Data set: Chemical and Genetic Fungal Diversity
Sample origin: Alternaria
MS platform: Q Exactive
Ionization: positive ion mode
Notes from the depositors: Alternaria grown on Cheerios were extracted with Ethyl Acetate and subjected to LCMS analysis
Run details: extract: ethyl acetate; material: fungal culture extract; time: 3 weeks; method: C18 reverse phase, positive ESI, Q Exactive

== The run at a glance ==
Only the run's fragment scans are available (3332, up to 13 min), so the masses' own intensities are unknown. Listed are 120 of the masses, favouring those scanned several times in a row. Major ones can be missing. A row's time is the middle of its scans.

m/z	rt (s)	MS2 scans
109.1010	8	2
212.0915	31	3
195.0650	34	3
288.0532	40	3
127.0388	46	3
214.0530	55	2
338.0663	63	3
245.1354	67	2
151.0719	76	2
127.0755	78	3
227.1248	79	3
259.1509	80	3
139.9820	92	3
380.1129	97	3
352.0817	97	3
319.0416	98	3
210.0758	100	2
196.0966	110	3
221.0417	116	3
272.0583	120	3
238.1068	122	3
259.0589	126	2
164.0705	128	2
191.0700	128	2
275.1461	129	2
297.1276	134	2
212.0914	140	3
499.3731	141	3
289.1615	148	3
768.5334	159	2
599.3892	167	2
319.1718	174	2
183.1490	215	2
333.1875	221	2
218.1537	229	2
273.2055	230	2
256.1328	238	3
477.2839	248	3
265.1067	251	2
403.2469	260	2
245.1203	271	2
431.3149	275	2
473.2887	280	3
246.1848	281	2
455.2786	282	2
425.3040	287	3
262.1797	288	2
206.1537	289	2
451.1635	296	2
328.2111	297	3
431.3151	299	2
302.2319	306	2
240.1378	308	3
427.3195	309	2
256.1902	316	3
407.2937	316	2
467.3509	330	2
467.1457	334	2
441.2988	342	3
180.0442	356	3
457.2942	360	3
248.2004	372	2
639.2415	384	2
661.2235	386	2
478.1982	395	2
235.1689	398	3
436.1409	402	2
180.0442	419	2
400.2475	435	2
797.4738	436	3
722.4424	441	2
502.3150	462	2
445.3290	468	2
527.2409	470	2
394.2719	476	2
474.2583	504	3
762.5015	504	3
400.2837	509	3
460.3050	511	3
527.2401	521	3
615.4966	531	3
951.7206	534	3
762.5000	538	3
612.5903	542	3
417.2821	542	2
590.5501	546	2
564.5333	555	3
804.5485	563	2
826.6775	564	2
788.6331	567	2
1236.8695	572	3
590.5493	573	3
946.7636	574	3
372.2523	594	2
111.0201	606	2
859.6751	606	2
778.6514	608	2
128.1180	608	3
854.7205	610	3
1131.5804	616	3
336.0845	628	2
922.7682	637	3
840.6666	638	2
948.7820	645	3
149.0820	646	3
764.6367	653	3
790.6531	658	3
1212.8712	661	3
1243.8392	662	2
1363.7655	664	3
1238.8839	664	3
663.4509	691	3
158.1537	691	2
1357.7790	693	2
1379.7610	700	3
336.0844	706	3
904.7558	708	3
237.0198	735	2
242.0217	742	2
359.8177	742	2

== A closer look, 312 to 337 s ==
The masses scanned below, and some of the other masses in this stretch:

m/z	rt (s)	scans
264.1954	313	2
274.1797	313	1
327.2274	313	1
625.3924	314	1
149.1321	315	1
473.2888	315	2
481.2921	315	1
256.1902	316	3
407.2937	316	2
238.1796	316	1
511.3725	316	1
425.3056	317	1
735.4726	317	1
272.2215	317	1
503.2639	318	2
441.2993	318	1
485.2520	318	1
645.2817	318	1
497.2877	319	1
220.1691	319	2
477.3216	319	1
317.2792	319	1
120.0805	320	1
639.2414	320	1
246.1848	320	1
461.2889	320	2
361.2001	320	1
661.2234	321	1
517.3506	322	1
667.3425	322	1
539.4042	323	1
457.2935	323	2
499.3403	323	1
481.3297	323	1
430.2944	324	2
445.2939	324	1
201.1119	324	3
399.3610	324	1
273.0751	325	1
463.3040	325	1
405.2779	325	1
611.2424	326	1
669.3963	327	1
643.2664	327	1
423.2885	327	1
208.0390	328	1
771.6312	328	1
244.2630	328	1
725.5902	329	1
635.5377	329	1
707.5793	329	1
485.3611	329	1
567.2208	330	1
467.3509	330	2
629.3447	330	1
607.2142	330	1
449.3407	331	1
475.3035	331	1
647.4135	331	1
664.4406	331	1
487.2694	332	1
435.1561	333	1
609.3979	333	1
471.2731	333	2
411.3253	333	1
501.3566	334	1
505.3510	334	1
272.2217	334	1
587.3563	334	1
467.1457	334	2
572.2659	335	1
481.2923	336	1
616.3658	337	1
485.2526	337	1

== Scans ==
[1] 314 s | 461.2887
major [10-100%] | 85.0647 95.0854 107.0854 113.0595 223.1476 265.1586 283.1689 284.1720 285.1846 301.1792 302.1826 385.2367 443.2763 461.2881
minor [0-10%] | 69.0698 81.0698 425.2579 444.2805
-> C27H41O6+; most likely C27H40O6 as [M+H]+. No structure assigned. Likely class: Steroids and steroid derivatives.
Peak assignments:
461.2881 C27H41O6+ precursor
385.2367 C24H33O4+ (loss of C3H8O2)
301.1792 C19H25O3+
285.1846 C19H25O2+
283.1689 C19H23O2+
223.1476 C17H19+
113.0595 C6H9O2+
107.0854 C8H11+
95.0854 C7H11+
85.0647 C5H9O+
81.0698 C6H9+
69.0698 C5H9+

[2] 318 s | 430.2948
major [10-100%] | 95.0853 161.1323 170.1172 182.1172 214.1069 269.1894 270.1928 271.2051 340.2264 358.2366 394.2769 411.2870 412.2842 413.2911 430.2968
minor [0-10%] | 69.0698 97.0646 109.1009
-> C26H39NO4, [M+H]+: c1(C(C)CC)c(O)c(C(=O)C2C3C(C)CC(C)CC3C=CC2C2(C)OC2C)c(O)n1C or an isomer (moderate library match).
Peak assignments:
430.2968 C26H40NO4+ precursor
412.2842 C26H38NO3+ (loss of H2O)
358.2366 C22H32NO3+ (loss of C4H8O)
340.2264 C22H30NO2+ (loss of C4H10O2)
214.1069 C10H16NO4+
182.1172 C10H16NO2+
170.1172 C9H16NO2+
161.1323 C12H17+
109.1009 C8H13+
97.0646 C6H9O+
95.0853 C7H11+
69.0698 C5H9+

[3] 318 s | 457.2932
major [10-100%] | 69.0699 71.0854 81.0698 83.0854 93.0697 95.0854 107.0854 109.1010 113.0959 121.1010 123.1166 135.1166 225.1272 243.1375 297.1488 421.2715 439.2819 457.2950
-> The ion is C28H41O5+. Likely class: Steroids and steroid derivatives.
Peak assignments:
457.2950 C28H41O5+ precursor
421.2715 C28H37O3+ (loss of 2 H2O)
297.1488 C19H21O3+
243.1375 C16H19O2+
225.1272 C16H17O+
135.1166 C10H15+
123.1166 C9H15+
121.1010 C9H13+
113.0959 C7H13O+
109.1010 C8H13+
107.0854 C8H11+
95.0854 C7H11+
93.0697 C7H9+
83.0854 C6H11+
81.0698 C6H9+
71.0854 C5H11+
69.0699 C5H9+

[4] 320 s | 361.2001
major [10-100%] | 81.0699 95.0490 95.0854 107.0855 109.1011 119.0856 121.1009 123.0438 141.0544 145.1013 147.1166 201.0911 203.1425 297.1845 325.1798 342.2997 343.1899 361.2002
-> The ion is C21H29O5+. Likely class: Prenol lipids.
Peak assignments:
361.2002 C21H29O5+ precursor
343.1899 C21H27O4+ (loss of H2O)
325.1798 C21H25O3+ (loss of 2 H2O)
297.1845 C20H25O2+ (loss of CH2O2 + H2O)
203.1425 C14H19O+
201.0911 C13H13O2+
147.1166 C11H15+
145.1013 C11H13+
141.0544 C7H9O3+
123.0438 C7H7O2+
121.1009 C9H13+
119.0856 C9H11+
109.1011 C8H13+
107.0855 C8H11+
95.0854 C7H11+
95.0490 C6H7O+
81.0699 C6H9+

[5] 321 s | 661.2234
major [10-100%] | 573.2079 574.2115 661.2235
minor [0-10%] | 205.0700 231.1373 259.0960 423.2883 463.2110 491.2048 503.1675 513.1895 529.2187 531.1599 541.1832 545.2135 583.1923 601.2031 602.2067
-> Likely CC(=O)OC1(C)C(=O)C2=COC3(C=C2C(=C2C(=O)C(C)(OC(C)=O)C(=O)C4=COC5(CCCC(C)O5)CC42)C1=O)CCCC(C)O3 (C34H38O12, [M+Na]+).
Chance of each structure for C34H38O12 [M+Na]+:
CC(=O)OC1(C)C(=O)C2=COC3(C=C2C(=C2C(=O)C(C)(OC(C)=O)C(=O)C4=COC5(CCCC(C)O5)CC42)C1=O)CCCC(C)O3: 75%
other: 25%
Peak assignments:
661.2235 C34H38NaO12+ precursor
601.2031 C32H34NaO10+ (loss of C2H4O2)
583.1923 C32H32NaO9+ (loss of C2H6O3)
573.2079 C31H34NaO9+ (loss of C3H4O3)
545.2135 C30H34NaO8+
531.1599 C28H28NaO9+
529.2187 C30H34NaO7+
513.1895 C31H29O7+
463.2110 C28H31O6+
259.0960 C15H15O4+
231.1373 C15H19O2+

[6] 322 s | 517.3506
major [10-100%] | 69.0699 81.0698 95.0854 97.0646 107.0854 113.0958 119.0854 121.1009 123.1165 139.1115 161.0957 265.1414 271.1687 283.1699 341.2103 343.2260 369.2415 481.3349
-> The ion is C31H49O6+. Likely class: Steroids and steroid derivatives.
Peak assignments:
369.2415 C24H33O3+
343.2260 C22H31O3+
341.2103 C22H29O3+
271.1687 C18H23O2+
161.0957 C11H13O+
139.1115 C9H15O+
123.1165 C9H15+
121.1009 C9H13+
119.0854 C9H11+
113.0958 C7H13O+
107.0854 C8H11+
97.0646 C6H9O+
95.0854 C7H11+
81.0698 C6H9+
69.0699 C5H9+

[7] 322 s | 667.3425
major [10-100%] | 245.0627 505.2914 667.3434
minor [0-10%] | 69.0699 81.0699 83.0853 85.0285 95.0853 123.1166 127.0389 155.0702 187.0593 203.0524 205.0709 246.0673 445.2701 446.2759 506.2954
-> The ion is C36H52NaO10+. This scan alone may not settle the call.
Peak assignments:
667.3434 C36H52NaO10+ precursor
505.2914 C30H42NaO5+
445.2701 C28H38NaO3+
245.0627 C8H14NaO7+
205.0709 C8H13O6+
203.0524 C6H12NaO6+
187.0593 C8H11O5+
155.0702 C8H11O3+
127.0389 C6H7O3+
123.1166 C9H15+
95.0853 C7H11+
85.0285 C4H5O2+
83.0853 C6H11+
81.0699 C6H9+
69.0699 C5H9+

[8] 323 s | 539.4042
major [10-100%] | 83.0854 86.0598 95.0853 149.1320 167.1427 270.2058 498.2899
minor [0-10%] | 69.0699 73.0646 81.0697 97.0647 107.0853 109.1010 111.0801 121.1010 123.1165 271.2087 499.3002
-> The ion is C30H55N2O6+.
Peak assignments:
270.2058 C15H28NO3+
167.1427 C11H19O+
149.1320 C11H17+
123.1165 C9H15+
121.1010 C9H13+
111.0801 C7H11O+
109.1010 C8H13+
107.0853 C8H11+
97.0647 C6H9O+
95.0853 C7H11+
86.0598 C4H8NO+
83.0854 C6H11+
81.0697 C6H9+
73.0646 C4H9O+
69.0699 C5H9+

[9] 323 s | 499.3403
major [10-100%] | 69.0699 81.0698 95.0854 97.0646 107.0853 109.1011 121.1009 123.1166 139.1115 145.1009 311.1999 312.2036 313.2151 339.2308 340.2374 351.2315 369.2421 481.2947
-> Best ion formula, uncertain: C31H47O5+.
Chance of each structure:
Fusidic acid, CC(=O)OC1CC2(C)C(CC(O)C3C4(C)CCC(O)C(C)C4CCC32C)C1=C(CCC=C(C)C)C(=O)O as [M+H-H2O]+: 7%
CC(=O)OC1CC2(C)C(CC=C3C4(C)CCC(O)C(C)C4CCC32C)C1=C(CCC=C(C)C)C(=O)O as [M+H]+: 3%
other: 90%
Peak assignments:
369.2421 C24H33O3+
351.2315 C24H31O2+
339.2308 C23H31O2+
313.2151 C21H29O2+
311.1999 C21H27O2+
145.1009 C11H13+
139.1115 C9H15O+
123.1166 C9H15+
121.1009 C9H13+
109.1011 C8H13+
107.0853 C8H11+
97.0646 C6H9O+
95.0854 C7H11+
81.0698 C6H9+
69.0699 C5H9+

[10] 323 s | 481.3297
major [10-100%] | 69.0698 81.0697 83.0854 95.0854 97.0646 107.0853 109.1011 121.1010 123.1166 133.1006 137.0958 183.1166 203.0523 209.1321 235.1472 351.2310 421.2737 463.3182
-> Best ion formula, uncertain: C31H45O4+. Another ion of the same compound would help confirm this.
Peak assignments:
421.2737 C28H37O3+ (loss of C3H8O)
351.2310 C24H31O2+
235.1472 C18H19+
209.1321 C16H17+
183.1166 C14H15+
137.0958 C9H13O+
133.1006 C10H13+
123.1166 C9H15+
121.1010 C9H13+
109.1011 C8H13+
107.0853 C8H11+
97.0646 C6H9O+
95.0854 C7H11+
83.0854 C6H11+
81.0697 C6H9+
69.0698 C5H9+

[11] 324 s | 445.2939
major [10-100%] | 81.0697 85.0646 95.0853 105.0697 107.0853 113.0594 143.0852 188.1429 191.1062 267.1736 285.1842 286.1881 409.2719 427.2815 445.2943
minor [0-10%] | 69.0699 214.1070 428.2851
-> C27H41O5+; most likely C27H40O5 as [M+H]+. No structure assigned. Likely class: Steroids and steroid derivatives.
Peak assignments:
445.2943 C27H41O5+ precursor
409.2719 C27H37O3+ (loss of 2 H2O)
285.1842 C19H25O2+
267.1736 C19H23O+
191.1062 C12H15O2+
143.0852 C11H11+
113.0594 C6H9O2+
107.0853 C8H11+
105.0697 C8H9+
95.0853 C7H11+
85.0646 C5H9O+
81.0697 C6H9+
69.0699 C5H9+

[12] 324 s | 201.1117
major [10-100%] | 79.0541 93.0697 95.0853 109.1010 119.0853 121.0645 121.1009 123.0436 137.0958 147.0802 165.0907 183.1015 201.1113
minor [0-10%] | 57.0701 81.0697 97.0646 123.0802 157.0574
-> The ion is C10H17O4+.
Peak assignments:
201.1113 C10H17O4+ precursor
183.1015 C10H15O3+ (loss of H2O)
165.0907 C10H13O2+ (loss of 2 H2O)
147.0802 C10H11O+ (loss of 3 H2O)
137.0958 C9H13O+ (loss of CH2O2 + H2O)
123.0802 C8H11O+ (loss of C2H6O3)
123.0436 C7H7O2+
121.1009 C9H13+ (loss of CH4O4)
121.0645 C8H9O+
119.0853 C9H11+
109.1010 C8H13+ (loss of C2H4O4)
97.0646 C6H9O+
95.0853 C7H11+
93.0697 C7H9+
81.0697 C6H9+
79.0541 C6H7+
57.0701 C4H9+

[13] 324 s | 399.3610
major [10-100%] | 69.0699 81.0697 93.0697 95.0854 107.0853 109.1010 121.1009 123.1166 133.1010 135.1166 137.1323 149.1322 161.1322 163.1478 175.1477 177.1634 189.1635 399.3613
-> The ion is C28H47O+.
Peak assignments:
399.3613 C28H47O+ precursor
189.1635 C14H21+
177.1634 C13H21+
175.1477 C13H19+
163.1478 C12H19+
161.1322 C12H17+
149.1322 C11H17+
137.1323 C10H17+
135.1166 C10H15+
133.1010 C10H13+
123.1166 C9H15+
121.1009 C9H13+
109.1010 C8H13+
107.0853 C8H11+
95.0854 C7H11+
93.0697 C7H9+
81.0697 C6H9+
69.0699 C5H9+

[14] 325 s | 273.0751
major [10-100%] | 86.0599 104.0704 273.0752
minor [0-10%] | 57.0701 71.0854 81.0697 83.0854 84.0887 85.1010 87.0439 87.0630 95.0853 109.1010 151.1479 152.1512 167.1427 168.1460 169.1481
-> C15H13O5+; most likely C15H12O5 as [M+H]+. No structure assigned.

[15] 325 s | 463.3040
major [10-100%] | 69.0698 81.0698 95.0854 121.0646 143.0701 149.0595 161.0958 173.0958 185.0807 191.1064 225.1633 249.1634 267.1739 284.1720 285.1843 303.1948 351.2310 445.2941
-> The ion is C27H43O6+. Likely class: Steroids and steroid derivatives.
Peak assignments:
445.2941 C27H41O5+ (loss of H2O)
351.2310 C24H31O2+
303.1948 C19H27O3+
285.1843 C19H25O2+
249.1634 C19H21+
225.1633 C17H21+
191.1064 C12H15O2+
185.0807 C9H13O4+
173.0958 C12H13O+
161.0958 C11H13O+
149.0595 C9H9O2+
143.0701 C7H11O3+
121.0646 C8H9O+
95.0854 C7H11+
81.0698 C6H9+
69.0698 C5H9+

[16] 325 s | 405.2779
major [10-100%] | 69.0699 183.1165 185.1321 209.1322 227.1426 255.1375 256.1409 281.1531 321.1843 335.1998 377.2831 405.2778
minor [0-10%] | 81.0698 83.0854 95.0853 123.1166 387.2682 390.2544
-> Best ion formula, uncertain: C28H37O2+.
Peak assignments:
405.2778 C28H37O2+ precursor
387.2682 C28H35O+ (loss of H2O)
377.2831 C27H37O+ (loss of CO)
335.1998 C23H27O2+ (loss of C5H10)
321.1843 C22H25O2+ (loss of C6H12)
281.1531 C19H21O2+
255.1375 C17H19O2+
227.1426 C16H19O+
209.1322 C16H17+
185.1321 C14H17+
183.1165 C14H15+
123.1166 C9H15+
95.0853 C7H11+
83.0854 C6H11+
81.0698 C6H9+
69.0699 C5H9+

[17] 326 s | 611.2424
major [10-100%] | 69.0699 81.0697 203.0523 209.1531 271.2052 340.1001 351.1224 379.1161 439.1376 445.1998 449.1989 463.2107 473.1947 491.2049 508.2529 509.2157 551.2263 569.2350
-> Fragments with one fitting formula: 81.0697 C6H9+, 69.0699 C5H9+. No formula scored well. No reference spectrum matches.

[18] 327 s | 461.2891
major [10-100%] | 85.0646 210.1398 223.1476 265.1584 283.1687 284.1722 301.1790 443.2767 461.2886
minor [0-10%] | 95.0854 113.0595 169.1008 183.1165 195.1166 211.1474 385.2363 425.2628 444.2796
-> The ion is C27H41O6+.
Peak assignments:
461.2886 C27H41O6+ precursor
385.2363 C24H33O4+ (loss of C3H8O2)
301.1790 C19H25O3+
283.1687 C19H23O2+
223.1476 C17H19+
211.1474 C16H19+
210.1398 C16H18+•
195.1166 C15H15+
183.1165 C14H15+
113.0595 C6H9O2+
95.0854 C7H11+
85.0646 C5H9O+

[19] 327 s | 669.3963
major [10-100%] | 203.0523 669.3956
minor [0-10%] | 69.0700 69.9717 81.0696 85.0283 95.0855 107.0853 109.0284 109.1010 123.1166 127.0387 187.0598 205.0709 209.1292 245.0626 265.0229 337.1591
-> Best ion formula, uncertain: C37H58NaO9+.
Chance of each structure for C37H58O9 [M+Na]+:
COC(C=C(C)C)CC(C)C1CCC2(C)C3C=CC45OC(=O)C3(CCC12C)C4CCC(OC1OC(CO)C(O)C(O)C1O)C5(C)C: 9%
Laetiposide D, C=C(CCC(C(=O)O)C1CCC2(C)C3=C(CCC12C)C1(C)CCC(=O)C(C)(C)C1CC3OC1OC(CO)C(O)C(O)C1O)C(C)C: 5%
COC(C)(C)C=CCC(C)C1CCC2(C)C3C=CC45OC(=O)C3(CCC12C)C4CCC(OC1OC(CO)C(O)C(O)C1O)C5(C)C: 4%
COC(C)(C)C=CCC(C)C1CCC2(C)C1CCC13C(=O)OC4(C=CC21C)C3CCC(OC1OC(CO)C(O)C(O)C1O)C4(C)C: 4%
other: 78%
Peak assignments:
669.3956 C37H58NaO9+ precursor
337.1591 C25H21O+
245.0626 C8H14NaO7+
205.0709 C8H13O6+
203.0523 C6H12NaO6+
187.0598 C8H11O5+
127.0387 C6H7O3+
123.1166 C9H15+
109.1010 C8H13+
107.0853 C8H11+
95.0855 C7H11+
85.0283 C4H5O2+
81.0696 C6H9+
69.0700 C5H9+

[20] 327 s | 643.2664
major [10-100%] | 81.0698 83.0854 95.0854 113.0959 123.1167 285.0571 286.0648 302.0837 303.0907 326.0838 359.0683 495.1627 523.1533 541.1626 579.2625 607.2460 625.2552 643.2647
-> C31H37F2N6O7+ fits the precursor's mass; [M+H]+ of C31H36F2N6O7. Structure not assigned.
Peak assignments:
643.2647 C31H37F2N6O7+ precursor
625.2552 C31H35F2N6O6+ (loss of H2O)
607.2460 C31H33F2N6O5+ (loss of 2 H2O)
541.1626 C25H23F2N6O6+
523.1533 C27H23F2N3O6+•
123.1167 C9H15+
113.0959 C7H13O+
95.0854 C7H11+
83.0854 C6H11+
81.0698 C6H9+

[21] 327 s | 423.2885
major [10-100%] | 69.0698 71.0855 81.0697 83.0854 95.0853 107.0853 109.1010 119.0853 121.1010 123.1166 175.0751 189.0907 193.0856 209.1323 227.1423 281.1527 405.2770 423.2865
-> The ion is C28H39O3+.
Peak assignments:
423.2865 C28H39O3+ precursor
405.2770 C28H37O2+ (loss of H2O)
281.1527 C19H21O2+
227.1423 C16H19O+
209.1323 C16H17+
193.0856 C11H13O3+
189.0907 C12H13O2+
175.0751 C11H11O2+
123.1166 C9H15+
121.1010 C9H13+
119.0853 C9H11+
109.1010 C8H13+
107.0853 C8H11+
95.0853 C7H11+
83.0854 C6H11+
81.0697 C6H9+
71.0855 C5H11+
69.0698 C5H9+

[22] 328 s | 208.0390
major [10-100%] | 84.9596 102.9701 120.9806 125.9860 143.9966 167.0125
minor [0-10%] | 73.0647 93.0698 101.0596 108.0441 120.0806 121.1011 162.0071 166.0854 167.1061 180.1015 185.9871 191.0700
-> Probably not a sample metabolite as such: calcium adduct ion, CaC7H10N3O2+.

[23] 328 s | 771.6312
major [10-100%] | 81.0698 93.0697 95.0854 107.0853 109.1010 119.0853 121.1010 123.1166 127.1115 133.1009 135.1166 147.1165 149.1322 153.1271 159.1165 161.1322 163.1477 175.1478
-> Fragments with one fitting formula: 163.1477 C12H19+, 161.1322 C12H17+, 159.1165 C12H15+, 153.1271 C10H17O+, 149.1322 C11H17+, 147.1165 C11H15+, 135.1166 C10H15+, 133.1009 C10H13+, 127.1115 C8H15O+, 123.1166 C9H15+, 121.1010 C9H13+, 119.0853 C9H11+, 109.1010 C8H13+, 107.0853 C8H11+, 95.0854 C7H11+, 93.0697 C7H9+, 81.0698 C6H9+. No formula scored well. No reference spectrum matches.

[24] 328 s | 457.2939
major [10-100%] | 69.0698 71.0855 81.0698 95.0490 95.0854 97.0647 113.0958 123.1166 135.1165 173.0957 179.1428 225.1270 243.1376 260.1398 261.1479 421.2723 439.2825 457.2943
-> The ion is C28H41O5+. Likely class: Steroids and steroid derivatives.
Peak assignments:
457.2943 C28H41O5+ precursor
439.2825 C28H39O4+ (loss of H2O)
421.2723 C28H37O3+ (loss of 2 H2O)
261.1479 C16H21O3+
260.1398 C16H20O3+•
243.1376 C16H19O2+
225.1270 C16H17O+
179.1428 C12H19O+
173.0957 C12H13O+
135.1165 C10H15+
123.1166 C9H15+
113.0958 C7H13O+
97.0647 C6H9O+
95.0854 C7H11+
95.0490 C6H7O+
81.0698 C6H9+
71.0855 C5H11+
69.0698 C5H9+

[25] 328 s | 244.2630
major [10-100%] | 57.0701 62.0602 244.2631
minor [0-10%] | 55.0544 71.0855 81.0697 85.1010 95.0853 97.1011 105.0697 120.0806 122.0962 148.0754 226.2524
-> C15H34NO+; most likely C15H33NO as [M+H]+. No structure assigned.
Chance of each structure for C15H33NO [M+H]+:
2-(tridecan-2-ylamino)ethanol, CCCCCCCCCCCC(C)NCCO: 15%
other: 85%
Peak assignments:
244.2631 C15H34NO+ precursor
97.1011 C7H13+
85.1010 C6H13+
71.0855 C5H11+
62.0602 C2H8NO+
57.0701 C4H9+
55.0544 C4H7+

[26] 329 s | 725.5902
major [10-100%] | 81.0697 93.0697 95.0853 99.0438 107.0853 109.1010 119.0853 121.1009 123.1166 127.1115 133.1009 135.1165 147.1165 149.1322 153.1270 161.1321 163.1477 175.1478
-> Candidate ion formulas, none certain: C43H81O8+, score 0.82. Top candidate: [M+H]+ of C43H80O8. If C43H81O8+: fragment formulas: 175.1478 C13H19+, 163.1477 C12H19+, 161.1321 C12H17+, 153.1270 C10H17O+, 149.1322 C11H17+, 147.1165 C11H15+, 135.1165 C10H15+, 133.1009 C10H13+, 127.1115 C8H15O+, 123.1166 C9H15+, 121.1009 C9H13+, 119.0853 C9H11+, 109.1010 C8H13+, 107.0853 C8H11+, 99.0438 C5H7O2+, 95.0853 C7H11+, 93.0697 C7H9+, 81.0697 C6H9+. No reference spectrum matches.

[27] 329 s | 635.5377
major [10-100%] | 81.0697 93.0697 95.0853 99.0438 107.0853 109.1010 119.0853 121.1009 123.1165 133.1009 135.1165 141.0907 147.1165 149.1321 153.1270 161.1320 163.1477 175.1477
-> Level 4: C43H71O3+.
Peak assignments:
175.1477 C13H19+
163.1477 C12H19+
161.1320 C12H17+
153.1270 C10H17O+
149.1321 C11H17+
147.1165 C11H15+
141.0907 C8H13O2+
135.1165 C10H15+
133.1009 C10H13+
123.1165 C9H15+
121.1009 C9H13+
119.0853 C9H11+
109.1010 C8H13+
107.0853 C8H11+
99.0438 C5H7O2+
95.0853 C7H11+
93.0697 C7H9+
81.0697 C6H9+

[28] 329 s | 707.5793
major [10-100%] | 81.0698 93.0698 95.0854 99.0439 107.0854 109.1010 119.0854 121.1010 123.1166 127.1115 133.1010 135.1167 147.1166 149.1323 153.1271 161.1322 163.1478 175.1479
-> Candidate ion formulas, none certain: C43H79O7+, score 0.56. Top candidate: [M+H]+ of C43H78O7. If C43H79O7+: fragments: 175.1479 C13H19+, 163.1478 C12H19+, 161.1322 C12H17+, 153.1271 C10H17O+, 149.1323 C11H17+, 147.1166 C11H15+, 135.1167 C10H15+, 133.1010 C10H13+, 127.1115 C8H15O+, 123.1166 C9H15+, 121.1010 C9H13+, 119.0854 C9H11+, 109.1010 C8H13+, 107.0854 C8H11+, 99.0439 C5H7O2+, 95.0854 C7H11+, 93.0698 C7H9+, 81.0698 C6H9+. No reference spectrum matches.

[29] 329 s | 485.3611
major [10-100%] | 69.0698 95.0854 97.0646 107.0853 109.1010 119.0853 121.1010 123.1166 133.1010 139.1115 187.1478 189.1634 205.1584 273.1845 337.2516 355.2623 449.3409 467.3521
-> The ion is C31H49O4+.
Peak assignments:
467.3521 C31H47O3+ (loss of H2O)
449.3409 C31H45O2+ (loss of 2 H2O)
355.2623 C24H35O2+
337.2516 C24H33O+
273.1845 C18H25O2+
205.1584 C14H21O+
189.1634 C14H21+
187.1478 C14H19+
139.1115 C9H15O+
133.1010 C10H13+
123.1166 C9H15+
121.1010 C9H13+
119.0853 C9H11+
109.1010 C8H13+
107.0853 C8H11+
97.0646 C6H9O+
95.0854 C7H11+
69.0698 C5H9+

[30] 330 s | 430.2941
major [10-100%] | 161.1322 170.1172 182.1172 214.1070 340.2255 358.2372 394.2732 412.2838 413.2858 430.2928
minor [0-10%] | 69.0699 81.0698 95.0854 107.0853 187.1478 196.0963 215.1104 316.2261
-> Level 3: C26H39NO4 | [M+H]+ | CCC(C)c1c(O)c(C(=O)C2C3C(C)CC(C)CC3C=CC2C2(C)OC2C)c(O)n1C or isomer.
Peak assignments:
430.2928 C26H40NO4+ precursor
412.2838 C26H38NO3+ (loss of H2O)
394.2732 C26H36NO2+ (loss of 2 H2O)
358.2372 C22H32NO3+ (loss of C4H8O)
340.2255 C22H30NO2+ (loss of C4H10O2)
316.2261 C20H30NO2+
214.1070 C10H16NO4+
196.0963 C10H14NO3+
182.1172 C10H16NO2+
170.1172 C9H16NO2+
161.1322 C12H17+
107.0853 C8H11+
95.0854 C7H11+
81.0698 C6H9+
69.0699 C5H9+

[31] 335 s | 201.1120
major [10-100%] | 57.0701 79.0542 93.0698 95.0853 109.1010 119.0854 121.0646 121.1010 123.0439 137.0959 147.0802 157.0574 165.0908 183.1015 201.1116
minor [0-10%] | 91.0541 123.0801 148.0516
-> The ion is C10H17O4+.
Peak assignments:
201.1116 C10H17O4+ precursor
183.1015 C10H15O3+ (loss of H2O)
165.0908 C10H13O2+ (loss of 2 H2O)
147.0802 C10H11O+ (loss of 3 H2O)
137.0959 C9H13O+ (loss of CH2O2 + H2O)
123.0801 C8H11O+ (loss of C2H6O3)
123.0439 C7H7O2+
121.1010 C9H13+ (loss of CH4O4)
121.0646 C8H9O+
119.0854 C9H11+
109.1010 C8H13+ (loss of C2H4O4)
95.0853 C7H11+
93.0698 C7H9+
91.0541 C7H7+
79.0542 C6H7+
57.0701 C4H9+

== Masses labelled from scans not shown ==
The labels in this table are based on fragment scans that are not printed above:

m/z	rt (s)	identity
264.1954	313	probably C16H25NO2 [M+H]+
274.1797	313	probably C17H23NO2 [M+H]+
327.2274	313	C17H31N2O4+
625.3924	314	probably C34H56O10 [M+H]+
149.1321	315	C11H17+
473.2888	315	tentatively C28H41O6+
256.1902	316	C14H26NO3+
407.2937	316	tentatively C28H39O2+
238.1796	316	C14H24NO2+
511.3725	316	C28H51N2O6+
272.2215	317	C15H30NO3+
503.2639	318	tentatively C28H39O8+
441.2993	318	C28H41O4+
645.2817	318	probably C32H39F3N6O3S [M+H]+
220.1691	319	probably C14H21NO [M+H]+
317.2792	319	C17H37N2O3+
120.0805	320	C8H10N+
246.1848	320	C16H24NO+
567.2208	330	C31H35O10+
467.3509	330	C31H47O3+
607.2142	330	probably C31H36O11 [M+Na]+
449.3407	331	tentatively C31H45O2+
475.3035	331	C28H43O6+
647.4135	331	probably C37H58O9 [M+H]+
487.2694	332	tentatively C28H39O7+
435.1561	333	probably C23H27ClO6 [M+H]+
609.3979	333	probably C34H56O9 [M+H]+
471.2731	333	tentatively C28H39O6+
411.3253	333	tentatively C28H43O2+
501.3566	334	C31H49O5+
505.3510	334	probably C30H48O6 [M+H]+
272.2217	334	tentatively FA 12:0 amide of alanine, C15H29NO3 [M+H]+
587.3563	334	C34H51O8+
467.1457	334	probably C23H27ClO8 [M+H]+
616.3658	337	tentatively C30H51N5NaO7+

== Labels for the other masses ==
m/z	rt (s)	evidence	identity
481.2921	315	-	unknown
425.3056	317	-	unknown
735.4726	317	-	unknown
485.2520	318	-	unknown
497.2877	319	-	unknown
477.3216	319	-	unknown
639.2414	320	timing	probably [M+H]+ of the molecule that gives 661.2234 (C34H38O12)
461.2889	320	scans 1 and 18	probably C27H40O6 [M+H]+
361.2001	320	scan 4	C21H29O5+
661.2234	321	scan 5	likely CC(=O)OC1(C)C(=O)C2=COC3(C=C2C(=C2C(=O)C(C)(OC(C)=O)C(=O)C4=COC5(CCCC(C)O5)CC42)C1=O)CCCC(C)O3, C34H38O12 [M+Na]+
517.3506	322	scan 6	C31H49O6+
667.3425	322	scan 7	probably C36H52NaO10+
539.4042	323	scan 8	C30H55N2O6+
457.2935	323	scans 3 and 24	C28H41O5+
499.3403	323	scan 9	tentatively C31H47O5+
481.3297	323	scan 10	tentatively C31H45O4+
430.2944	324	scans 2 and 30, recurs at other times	tentatively CCC(C)c1c(O)c(C(=O)C2C3C(C)CC(C)CC3C=CC2C2(C)OC2C)c(O)n1C or an isomer, C26H39NO4 [M+H]+ (perhaps background, or a peak's tail)
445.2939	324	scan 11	probably C27H40O5 [M+H]+
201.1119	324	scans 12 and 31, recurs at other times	C10H17O4+ (perhaps background, or a peak's tail)
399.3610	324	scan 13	C28H47O+
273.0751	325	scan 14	probably C15H12O5 [M+H]+
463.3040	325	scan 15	C27H43O6+
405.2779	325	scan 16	tentatively C28H37O2+
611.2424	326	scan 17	unknown
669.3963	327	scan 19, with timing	probably [M+Na]+ of the molecule that gives 647.4135 (C37H58O9)
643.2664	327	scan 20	probably C31H36F2N6O7 [M+H]+
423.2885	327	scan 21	C28H39O3+
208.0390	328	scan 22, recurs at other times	probably a calcium adduct ion (perhaps background, or a peak's tail)
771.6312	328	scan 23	unknown
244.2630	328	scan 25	probably C15H33NO [M+H]+
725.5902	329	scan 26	unknown
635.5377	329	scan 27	C43H71O3+
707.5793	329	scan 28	unknown
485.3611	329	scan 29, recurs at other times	C31H49O4+ (perhaps background, or a peak's tail)
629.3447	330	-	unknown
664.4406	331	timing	probably [M+NH4]+ of the molecule that gives 647.4135 (C37H58O9)
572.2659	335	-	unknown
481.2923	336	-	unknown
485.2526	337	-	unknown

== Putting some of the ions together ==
- At 321 s, 2 masses probably come from one molecule, likely CC(=O)OC1(C)C(=O)C2=COC3(C=C2C(=C2C(=O)C(C)(OC(C)=O)C(=O)C4=COC5(CCCC(C)O5)CC42)C1=O)CCCC(C)O3 (C34H38O12): 661.2234 [M+Na]+ and 639.2414 [M+H]+.
- At 331 s, 3 masses probably come from one molecule, C37H58O9: 647.4135 [M+H]+, 669.3963 [M+Na]+ and 664.4406 [M+NH4]+.